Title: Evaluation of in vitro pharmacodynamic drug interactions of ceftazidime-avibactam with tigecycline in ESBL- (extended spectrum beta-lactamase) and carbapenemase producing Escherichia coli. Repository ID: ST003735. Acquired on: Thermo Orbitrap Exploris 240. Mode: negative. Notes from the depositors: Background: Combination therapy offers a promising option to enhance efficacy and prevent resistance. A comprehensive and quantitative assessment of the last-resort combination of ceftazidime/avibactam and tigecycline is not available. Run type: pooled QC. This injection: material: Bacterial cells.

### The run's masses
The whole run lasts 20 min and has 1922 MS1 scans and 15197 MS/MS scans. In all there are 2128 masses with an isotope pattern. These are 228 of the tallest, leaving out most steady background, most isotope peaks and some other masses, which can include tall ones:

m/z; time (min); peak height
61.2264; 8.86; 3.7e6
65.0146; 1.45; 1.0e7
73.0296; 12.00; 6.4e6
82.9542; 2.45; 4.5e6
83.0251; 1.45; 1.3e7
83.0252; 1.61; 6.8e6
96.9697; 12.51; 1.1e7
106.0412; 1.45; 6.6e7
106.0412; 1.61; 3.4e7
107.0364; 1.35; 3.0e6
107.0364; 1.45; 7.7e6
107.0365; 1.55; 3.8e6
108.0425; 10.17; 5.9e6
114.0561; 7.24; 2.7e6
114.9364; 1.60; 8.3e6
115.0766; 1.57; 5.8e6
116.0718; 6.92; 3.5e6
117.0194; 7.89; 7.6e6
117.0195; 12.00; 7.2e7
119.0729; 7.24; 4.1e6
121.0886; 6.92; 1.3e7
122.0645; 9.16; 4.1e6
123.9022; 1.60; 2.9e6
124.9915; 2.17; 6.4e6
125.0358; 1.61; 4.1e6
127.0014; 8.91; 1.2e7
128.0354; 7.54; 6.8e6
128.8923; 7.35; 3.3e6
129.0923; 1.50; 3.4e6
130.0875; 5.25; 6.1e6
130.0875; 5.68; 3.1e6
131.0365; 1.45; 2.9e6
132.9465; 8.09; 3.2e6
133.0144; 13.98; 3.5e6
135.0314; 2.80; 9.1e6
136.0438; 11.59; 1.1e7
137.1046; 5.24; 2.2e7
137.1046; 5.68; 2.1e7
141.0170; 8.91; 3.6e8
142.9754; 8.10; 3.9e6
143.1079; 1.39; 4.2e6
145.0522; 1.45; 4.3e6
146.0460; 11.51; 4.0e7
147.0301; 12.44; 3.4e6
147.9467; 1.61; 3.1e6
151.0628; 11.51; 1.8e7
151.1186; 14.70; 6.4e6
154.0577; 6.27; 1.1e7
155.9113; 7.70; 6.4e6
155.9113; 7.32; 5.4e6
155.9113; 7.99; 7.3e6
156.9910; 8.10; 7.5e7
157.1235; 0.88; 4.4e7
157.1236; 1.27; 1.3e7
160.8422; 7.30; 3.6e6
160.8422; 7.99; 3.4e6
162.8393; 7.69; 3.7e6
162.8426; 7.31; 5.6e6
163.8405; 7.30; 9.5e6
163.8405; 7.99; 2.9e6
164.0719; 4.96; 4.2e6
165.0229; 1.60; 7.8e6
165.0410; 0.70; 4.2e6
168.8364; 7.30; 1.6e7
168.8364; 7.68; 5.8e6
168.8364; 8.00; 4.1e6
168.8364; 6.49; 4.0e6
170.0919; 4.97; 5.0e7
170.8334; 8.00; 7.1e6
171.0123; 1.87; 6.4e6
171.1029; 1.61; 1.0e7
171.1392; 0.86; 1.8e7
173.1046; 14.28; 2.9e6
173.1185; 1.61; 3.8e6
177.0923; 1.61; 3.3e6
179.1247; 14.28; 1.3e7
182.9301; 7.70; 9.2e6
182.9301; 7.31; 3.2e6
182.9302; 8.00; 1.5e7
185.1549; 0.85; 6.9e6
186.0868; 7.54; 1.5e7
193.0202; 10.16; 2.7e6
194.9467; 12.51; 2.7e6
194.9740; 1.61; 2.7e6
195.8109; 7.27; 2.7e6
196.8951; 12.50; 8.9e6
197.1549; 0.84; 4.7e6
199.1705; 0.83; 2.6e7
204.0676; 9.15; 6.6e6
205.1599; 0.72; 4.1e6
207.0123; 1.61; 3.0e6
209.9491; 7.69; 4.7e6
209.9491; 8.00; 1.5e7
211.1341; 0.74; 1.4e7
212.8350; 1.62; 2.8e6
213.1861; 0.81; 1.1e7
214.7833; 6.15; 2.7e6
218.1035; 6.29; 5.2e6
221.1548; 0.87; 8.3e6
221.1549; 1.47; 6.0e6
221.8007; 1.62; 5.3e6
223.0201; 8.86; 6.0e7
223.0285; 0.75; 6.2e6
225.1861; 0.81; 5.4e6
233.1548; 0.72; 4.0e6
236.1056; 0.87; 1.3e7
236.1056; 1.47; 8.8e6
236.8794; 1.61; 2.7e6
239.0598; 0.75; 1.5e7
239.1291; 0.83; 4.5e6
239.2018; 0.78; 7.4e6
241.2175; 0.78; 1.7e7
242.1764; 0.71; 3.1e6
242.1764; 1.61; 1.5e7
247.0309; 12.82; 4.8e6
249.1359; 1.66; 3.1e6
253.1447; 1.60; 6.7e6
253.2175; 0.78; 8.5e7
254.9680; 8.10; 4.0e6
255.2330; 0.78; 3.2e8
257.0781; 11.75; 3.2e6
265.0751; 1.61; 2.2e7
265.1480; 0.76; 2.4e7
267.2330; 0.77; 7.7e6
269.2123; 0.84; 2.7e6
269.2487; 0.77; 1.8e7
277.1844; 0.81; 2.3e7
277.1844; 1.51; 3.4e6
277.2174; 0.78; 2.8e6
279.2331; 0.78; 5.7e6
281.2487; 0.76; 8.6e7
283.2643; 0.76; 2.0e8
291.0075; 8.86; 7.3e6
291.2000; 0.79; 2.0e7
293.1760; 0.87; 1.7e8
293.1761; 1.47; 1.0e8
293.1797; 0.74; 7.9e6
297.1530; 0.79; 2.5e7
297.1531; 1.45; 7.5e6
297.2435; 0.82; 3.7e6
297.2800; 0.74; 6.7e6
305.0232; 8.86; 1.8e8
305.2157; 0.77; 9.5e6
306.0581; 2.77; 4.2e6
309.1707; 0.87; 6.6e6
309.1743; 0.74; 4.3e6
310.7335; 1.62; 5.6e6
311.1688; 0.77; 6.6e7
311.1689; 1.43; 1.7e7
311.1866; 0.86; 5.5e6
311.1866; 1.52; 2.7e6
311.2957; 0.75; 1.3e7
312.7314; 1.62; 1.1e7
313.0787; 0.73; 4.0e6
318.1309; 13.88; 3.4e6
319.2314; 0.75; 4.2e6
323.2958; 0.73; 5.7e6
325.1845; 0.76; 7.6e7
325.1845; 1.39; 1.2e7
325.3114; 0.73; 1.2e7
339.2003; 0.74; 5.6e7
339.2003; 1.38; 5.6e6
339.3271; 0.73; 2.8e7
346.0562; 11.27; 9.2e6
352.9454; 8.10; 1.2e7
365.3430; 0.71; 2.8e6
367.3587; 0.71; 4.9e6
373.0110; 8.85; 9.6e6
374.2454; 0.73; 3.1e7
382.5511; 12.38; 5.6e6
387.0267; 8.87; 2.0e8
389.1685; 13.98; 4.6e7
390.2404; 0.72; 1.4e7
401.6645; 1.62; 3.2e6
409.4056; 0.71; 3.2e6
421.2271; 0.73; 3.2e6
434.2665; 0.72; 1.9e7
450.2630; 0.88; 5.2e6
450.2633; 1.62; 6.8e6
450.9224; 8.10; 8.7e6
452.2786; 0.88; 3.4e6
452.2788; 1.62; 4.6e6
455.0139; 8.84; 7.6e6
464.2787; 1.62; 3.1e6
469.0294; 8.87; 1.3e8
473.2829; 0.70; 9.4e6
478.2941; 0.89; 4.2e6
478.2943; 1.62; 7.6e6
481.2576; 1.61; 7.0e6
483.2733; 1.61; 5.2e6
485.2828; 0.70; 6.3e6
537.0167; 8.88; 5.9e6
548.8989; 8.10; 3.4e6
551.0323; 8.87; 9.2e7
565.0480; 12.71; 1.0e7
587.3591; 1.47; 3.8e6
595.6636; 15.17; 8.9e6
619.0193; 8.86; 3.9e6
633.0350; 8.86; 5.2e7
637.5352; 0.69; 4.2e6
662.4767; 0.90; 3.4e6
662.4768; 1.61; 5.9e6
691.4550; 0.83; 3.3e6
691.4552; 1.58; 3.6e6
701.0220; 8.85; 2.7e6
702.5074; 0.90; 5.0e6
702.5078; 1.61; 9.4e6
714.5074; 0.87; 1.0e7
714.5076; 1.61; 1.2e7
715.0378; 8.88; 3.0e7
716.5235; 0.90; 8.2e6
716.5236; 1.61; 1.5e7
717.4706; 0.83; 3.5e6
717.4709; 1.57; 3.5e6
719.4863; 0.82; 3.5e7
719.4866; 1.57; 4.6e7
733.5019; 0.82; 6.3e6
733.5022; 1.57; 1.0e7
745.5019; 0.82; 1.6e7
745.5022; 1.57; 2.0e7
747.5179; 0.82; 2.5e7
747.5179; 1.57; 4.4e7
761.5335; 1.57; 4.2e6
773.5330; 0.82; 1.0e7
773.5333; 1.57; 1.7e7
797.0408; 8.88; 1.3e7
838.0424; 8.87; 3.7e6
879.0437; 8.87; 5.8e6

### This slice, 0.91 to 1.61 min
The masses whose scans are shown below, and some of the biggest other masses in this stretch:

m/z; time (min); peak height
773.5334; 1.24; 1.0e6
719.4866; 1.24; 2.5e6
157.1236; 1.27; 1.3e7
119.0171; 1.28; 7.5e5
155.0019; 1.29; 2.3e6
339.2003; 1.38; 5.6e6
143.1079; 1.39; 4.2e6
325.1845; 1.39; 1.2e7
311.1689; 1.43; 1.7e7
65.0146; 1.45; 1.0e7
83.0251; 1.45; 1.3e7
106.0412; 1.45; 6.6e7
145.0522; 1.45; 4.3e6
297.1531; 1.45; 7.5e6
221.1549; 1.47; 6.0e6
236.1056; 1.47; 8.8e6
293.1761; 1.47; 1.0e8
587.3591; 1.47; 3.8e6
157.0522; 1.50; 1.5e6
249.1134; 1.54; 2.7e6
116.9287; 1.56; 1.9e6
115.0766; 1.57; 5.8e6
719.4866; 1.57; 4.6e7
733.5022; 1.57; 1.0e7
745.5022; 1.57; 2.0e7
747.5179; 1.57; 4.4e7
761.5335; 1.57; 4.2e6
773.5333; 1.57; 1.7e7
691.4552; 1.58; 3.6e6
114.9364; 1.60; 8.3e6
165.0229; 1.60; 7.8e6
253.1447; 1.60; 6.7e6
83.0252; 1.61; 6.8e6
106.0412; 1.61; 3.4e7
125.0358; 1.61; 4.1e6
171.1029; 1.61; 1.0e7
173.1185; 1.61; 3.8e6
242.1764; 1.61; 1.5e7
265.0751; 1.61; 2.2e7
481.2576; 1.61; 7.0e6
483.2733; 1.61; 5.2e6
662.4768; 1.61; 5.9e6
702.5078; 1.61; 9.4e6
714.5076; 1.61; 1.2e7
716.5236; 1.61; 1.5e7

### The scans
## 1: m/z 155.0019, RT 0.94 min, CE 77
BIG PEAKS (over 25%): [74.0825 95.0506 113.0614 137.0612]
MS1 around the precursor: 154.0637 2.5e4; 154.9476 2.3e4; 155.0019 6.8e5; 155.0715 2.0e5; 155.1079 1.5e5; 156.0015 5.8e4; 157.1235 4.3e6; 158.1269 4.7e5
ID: Tentative composition C3H7O5S-. A better scan would help confirm this. Some main peaks are unassigned, so the spectrum may be mixed.

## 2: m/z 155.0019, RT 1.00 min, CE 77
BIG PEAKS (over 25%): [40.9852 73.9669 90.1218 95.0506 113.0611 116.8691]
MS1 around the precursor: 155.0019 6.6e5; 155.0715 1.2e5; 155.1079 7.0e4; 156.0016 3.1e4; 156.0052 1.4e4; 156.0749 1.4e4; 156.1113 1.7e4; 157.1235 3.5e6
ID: Tentative composition C3H7O5S-. A better scan would help confirm this. Some main peaks are unassigned, so the spectrum may be mixed.

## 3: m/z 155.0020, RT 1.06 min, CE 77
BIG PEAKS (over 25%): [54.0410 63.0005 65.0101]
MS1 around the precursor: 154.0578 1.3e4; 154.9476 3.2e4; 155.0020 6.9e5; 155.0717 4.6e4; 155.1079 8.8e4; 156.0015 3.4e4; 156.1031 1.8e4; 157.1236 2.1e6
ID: Tentative composition C3H7O5S-. A better scan would help confirm this.

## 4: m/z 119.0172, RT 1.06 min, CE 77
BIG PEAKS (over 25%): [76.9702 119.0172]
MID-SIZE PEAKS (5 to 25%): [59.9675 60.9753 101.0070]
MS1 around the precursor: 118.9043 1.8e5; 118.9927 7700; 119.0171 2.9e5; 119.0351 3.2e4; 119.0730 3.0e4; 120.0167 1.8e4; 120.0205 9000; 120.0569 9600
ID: Tentative composition C4H7O2S-. (p = 0.51).
Peaks:
  60.9753 CHOS-
  76.9702 CHO2S-
  101.0070 C4H5OS-
  119.0172 precursor

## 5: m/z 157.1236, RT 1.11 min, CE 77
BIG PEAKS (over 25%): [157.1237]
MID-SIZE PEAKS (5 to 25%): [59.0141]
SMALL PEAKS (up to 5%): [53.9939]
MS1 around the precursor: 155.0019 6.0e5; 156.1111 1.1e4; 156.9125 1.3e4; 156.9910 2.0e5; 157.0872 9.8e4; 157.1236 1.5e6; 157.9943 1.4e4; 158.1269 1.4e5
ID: Ion C9H17O2-, likely [M-H]- of C9H18O2; structure open. A better scan would help confirm this. (p = 0.82).
Peaks:
  59.0141 C2H3O2-
  157.1237 precursor

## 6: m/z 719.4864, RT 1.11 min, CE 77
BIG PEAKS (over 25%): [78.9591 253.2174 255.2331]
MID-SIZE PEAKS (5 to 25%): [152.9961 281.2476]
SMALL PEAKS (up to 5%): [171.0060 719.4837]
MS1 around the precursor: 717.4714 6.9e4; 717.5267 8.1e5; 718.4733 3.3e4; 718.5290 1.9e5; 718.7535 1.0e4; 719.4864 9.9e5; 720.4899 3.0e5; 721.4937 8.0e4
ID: Fragments are those of a phosphatidylglycerol (or its isomer BMP). Mass fits PG 16:0_16:1, C38H73O10P, as [M-H]-. Chain lengths come from the fragments; sn-positions and double-bond positions are open.
Peaks:
  78.9591 O3P-
  152.9961 C3H6O5P-
  253.2174 C16H29O2-
  255.2331 C16H31O2-
  719.4837 precursor

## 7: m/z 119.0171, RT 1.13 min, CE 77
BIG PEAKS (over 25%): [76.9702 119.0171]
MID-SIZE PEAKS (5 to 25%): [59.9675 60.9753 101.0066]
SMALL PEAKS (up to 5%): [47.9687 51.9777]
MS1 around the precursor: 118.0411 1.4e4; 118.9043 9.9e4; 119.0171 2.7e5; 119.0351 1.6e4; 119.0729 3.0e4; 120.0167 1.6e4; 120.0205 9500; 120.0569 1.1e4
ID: Tentative composition C4H7O2S-. (p = 0.51). Likely class: Sulfonyls.
Peaks:
  60.9753 CHOS-
  76.9702 CHO2S-
  101.0066 C4H5OS-
  119.0171 precursor

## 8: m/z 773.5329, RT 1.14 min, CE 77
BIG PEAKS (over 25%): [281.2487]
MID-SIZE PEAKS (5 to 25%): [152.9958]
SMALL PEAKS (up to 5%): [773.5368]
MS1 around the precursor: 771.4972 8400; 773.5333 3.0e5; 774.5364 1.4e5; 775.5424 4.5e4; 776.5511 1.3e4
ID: phosphatidylglycerol (or its isomer BMP); PG 18:1_18:1; C42H79O10P; [M-H]-.
Peaks:
  152.9958 C3H6O5P-
  281.2487 C18H33O2-
  773.5368 precursor

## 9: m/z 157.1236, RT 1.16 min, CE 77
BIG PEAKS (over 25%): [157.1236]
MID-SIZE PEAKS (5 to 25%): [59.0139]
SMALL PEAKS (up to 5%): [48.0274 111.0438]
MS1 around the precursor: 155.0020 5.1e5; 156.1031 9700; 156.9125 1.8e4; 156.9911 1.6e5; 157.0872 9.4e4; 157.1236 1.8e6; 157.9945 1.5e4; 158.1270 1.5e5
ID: Ion C9H17O2-, likely [M-H]- of C9H18O2; structure open. (p = 0.82).
Structure candidates for C9H18O2 [M-H]-, most likely first:
  Heptyl acetate, CCCCCCCOC(C)=O, p=28%
  not listed, p=72%
Peaks:
  59.0139 C2H3O2-
  157.1236 precursor

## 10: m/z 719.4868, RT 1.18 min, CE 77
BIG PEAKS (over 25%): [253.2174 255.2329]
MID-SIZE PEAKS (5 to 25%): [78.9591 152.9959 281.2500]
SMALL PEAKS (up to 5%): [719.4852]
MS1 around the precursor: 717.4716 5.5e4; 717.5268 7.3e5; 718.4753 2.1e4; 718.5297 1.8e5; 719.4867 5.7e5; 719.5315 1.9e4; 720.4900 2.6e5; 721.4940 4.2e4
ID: Fragments are those of a phosphatidylglycerol (or its isomer BMP). Mass fits PG 16:0_16:1, C38H73O10P, as [M-H]-.
Peaks:
  78.9591 O3P-
  152.9959 C3H6O5P-
  253.2174 C16H29O2-
  255.2329 C16H31O2-
  719.4852 precursor

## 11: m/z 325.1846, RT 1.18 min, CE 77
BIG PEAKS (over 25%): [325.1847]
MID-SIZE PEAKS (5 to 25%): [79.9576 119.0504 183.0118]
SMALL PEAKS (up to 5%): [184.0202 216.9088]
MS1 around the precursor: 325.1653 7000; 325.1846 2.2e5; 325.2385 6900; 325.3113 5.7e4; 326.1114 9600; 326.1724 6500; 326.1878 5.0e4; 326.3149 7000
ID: Ion C18H29O3S-, likely [M-H]- of C18H30O3S; structure open. (p = 0.99).
Structure candidates for C18H30O3S [M-H]-, most likely first:
  4-dodecan-3-ylbenzenesulfonic acid, CCCCCCCCCC(CC)c1ccc(S(=O)(=O)O)cc1, p=14%
  2-dodecan-3-ylbenzenesulfonic acid, CCCCCCCCCC(CC)c1ccccc1S(=O)(=O)O, p=5%
  4-dodecan-2-ylbenzenesulfonic acid, CCCCCCCCCCC(C)c1ccc(S(=O)(=O)O)cc1, p=5%
  not listed, p=76%
Peaks:
  119.0504 C8H7O-
  183.0118 C8H7O3S-
  184.0202 C8H8O3S-•
  325.1847 precursor

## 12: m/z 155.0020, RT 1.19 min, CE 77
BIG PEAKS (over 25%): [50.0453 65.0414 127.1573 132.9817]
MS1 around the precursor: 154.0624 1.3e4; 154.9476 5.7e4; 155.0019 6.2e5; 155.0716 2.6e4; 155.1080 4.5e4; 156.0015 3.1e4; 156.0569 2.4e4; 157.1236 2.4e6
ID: Tentative composition C3H7O5S-. A better scan would help confirm this.

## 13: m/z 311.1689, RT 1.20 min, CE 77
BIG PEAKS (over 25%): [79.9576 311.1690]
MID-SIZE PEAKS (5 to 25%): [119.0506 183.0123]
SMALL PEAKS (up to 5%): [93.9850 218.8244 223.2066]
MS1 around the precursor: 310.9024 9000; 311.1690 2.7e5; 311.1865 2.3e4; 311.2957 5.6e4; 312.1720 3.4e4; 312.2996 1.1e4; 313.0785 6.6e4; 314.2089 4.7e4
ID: Ion C17H27O3S-, likely [M-H]- of C17H28O3S; structure open. (p = 0.96). Likely class: Benzene and substituted derivatives.
Structure candidates for C17H28O3S [M-H]-, most likely first:
  4-undecan-3-ylbenzenesulfonic acid, CCCCCCCCC(CC)c1ccc(S(=O)(=O)O)cc1, p=8%
  4-undecan-2-ylbenzenesulfonic acid, CCCCCCCCCC(C)c1ccc(S(=O)(=O)O)cc1, p=8%
  not listed, p=84%
Peaks:
  119.0506 C8H7O-
  183.0123 C8H7O3S-
  223.2066 C15H27O-
  311.1690 precursor

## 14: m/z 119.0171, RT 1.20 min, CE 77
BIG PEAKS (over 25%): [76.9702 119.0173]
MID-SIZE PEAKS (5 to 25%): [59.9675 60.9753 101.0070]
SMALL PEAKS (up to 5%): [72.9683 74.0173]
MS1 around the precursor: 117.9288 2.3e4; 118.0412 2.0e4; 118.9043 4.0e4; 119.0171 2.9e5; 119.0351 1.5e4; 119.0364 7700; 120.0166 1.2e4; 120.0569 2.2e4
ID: Tentative composition C4H7O2S-. (p = 0.51). Likely class: Sulfonyls.
Peaks:
  60.9753 CHOS-
  76.9702 CHO2S-
  101.0070 C4H5OS-
  119.0173 precursor

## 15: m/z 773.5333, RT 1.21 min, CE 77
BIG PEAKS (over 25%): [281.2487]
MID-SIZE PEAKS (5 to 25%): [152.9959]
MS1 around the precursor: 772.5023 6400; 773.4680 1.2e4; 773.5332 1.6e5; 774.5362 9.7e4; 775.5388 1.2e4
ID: [M-H]- of PG 18:1_18:1, C42H79O10P (rule-based lipid annotation).
Peaks:
  152.9959 C3H6O5P-
  281.2487 C18H33O2-

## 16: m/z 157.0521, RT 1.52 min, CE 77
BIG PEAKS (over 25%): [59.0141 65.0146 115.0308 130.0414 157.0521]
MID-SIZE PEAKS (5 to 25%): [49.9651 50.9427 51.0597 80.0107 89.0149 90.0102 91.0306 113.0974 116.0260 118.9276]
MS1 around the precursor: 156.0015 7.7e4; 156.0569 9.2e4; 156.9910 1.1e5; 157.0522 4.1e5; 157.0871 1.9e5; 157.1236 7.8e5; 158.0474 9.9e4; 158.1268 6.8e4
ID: Ion C8H5N4-, likely [M-H]- of C8H6N4; structure open. (p = 0.83) The spectrum may be mixed.
Peaks:
  65.0146 C3HN2-
  90.0102 C4N3-
  91.0306 C5H3N2-
  130.0414 C7H4N3-
  157.0521 precursor

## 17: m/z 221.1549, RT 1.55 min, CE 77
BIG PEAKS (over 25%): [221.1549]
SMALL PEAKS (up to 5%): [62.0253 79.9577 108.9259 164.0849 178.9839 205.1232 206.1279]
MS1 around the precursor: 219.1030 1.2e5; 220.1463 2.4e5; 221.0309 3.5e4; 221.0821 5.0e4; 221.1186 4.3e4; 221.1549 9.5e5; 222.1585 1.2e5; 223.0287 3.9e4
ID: Ion formula C14H21O2-; adduct and structure open. May be an in-source fragment.

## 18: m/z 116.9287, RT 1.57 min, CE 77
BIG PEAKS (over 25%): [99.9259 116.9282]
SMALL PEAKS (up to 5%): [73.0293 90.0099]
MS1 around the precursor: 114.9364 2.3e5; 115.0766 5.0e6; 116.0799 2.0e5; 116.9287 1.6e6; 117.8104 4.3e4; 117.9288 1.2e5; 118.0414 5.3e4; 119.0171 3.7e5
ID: Likely inorganic or metal-containing ion. (p = 0.65)

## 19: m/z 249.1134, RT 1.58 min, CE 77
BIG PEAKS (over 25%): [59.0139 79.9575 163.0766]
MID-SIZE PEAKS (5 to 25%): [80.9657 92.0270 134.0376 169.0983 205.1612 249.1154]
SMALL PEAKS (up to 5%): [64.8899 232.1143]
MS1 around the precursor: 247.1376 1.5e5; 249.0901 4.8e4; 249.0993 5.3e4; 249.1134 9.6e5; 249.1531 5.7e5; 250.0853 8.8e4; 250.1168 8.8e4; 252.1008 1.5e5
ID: Ion C14H17O4-, likely [M-H]- of C14H18O4; structure open. (p = 0.74).
Peaks:
  59.0139 C2H3O2-
  92.0270 C6H4O-•
  134.0376 C8H6O2-•
  163.0766 C10H11O2-
  249.1154 precursor

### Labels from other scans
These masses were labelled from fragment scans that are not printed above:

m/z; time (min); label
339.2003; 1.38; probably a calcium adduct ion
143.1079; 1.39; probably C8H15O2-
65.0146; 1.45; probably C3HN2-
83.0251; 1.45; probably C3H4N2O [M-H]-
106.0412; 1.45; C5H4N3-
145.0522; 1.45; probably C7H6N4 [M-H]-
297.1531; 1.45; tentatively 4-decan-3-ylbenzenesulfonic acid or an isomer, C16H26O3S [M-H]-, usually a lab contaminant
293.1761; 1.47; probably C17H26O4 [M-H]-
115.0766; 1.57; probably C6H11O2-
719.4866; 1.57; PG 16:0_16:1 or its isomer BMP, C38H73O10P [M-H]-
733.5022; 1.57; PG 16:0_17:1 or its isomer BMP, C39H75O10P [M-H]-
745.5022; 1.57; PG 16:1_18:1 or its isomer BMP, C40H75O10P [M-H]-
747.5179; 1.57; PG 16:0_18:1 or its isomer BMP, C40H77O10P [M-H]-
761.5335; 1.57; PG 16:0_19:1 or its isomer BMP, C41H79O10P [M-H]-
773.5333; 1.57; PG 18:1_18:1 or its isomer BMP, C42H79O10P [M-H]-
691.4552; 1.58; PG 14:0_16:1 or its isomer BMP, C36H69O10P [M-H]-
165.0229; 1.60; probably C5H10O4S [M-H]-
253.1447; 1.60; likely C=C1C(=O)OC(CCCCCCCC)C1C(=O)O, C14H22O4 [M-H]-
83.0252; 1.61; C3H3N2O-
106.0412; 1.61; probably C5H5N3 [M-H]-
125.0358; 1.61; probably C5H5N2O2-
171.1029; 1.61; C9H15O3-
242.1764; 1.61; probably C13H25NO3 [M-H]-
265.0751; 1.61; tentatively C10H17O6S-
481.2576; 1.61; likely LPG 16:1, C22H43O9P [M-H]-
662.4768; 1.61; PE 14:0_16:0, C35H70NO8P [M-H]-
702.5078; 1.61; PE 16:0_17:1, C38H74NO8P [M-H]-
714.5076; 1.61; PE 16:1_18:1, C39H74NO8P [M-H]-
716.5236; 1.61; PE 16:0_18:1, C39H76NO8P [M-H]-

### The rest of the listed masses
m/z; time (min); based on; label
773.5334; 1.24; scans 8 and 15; PG 18:1_18:1 or its isomer BMP, C42H79O10P [M-H]-
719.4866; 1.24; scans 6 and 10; PG 16:0_16:1 or its isomer BMP, C38H73O10P [M-H]-
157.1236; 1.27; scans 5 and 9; probably C9H18O2 [M-H]-
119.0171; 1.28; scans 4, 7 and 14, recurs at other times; tentatively C4H7O2S- (perhaps background, or a peak's tail)
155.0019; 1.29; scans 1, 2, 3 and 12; tentatively C3H7O5S- (the spectrum may be mixed)
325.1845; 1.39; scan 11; probably C18H30O3S [M-H]-
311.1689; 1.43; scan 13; probably C17H28O3S [M-H]-
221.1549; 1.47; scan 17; probably C14H21O2-
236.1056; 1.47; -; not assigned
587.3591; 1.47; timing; probably [2M-H]- of the molecule that gives 293.1761 (C17H26O4)
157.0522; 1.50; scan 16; probably C8H6N4 [M-H]- (the spectrum may be mixed)
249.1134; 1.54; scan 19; probably C14H18O4 [M-H]-
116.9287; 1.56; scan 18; probably an inorganic or metal-containing ion
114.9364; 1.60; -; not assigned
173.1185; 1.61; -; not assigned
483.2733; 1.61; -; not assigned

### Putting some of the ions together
- At 1.47 min, 2 masses probably come from one molecule, C17H26O4: 293.1761 [M-H]- and 587.3591 [2M-H]-.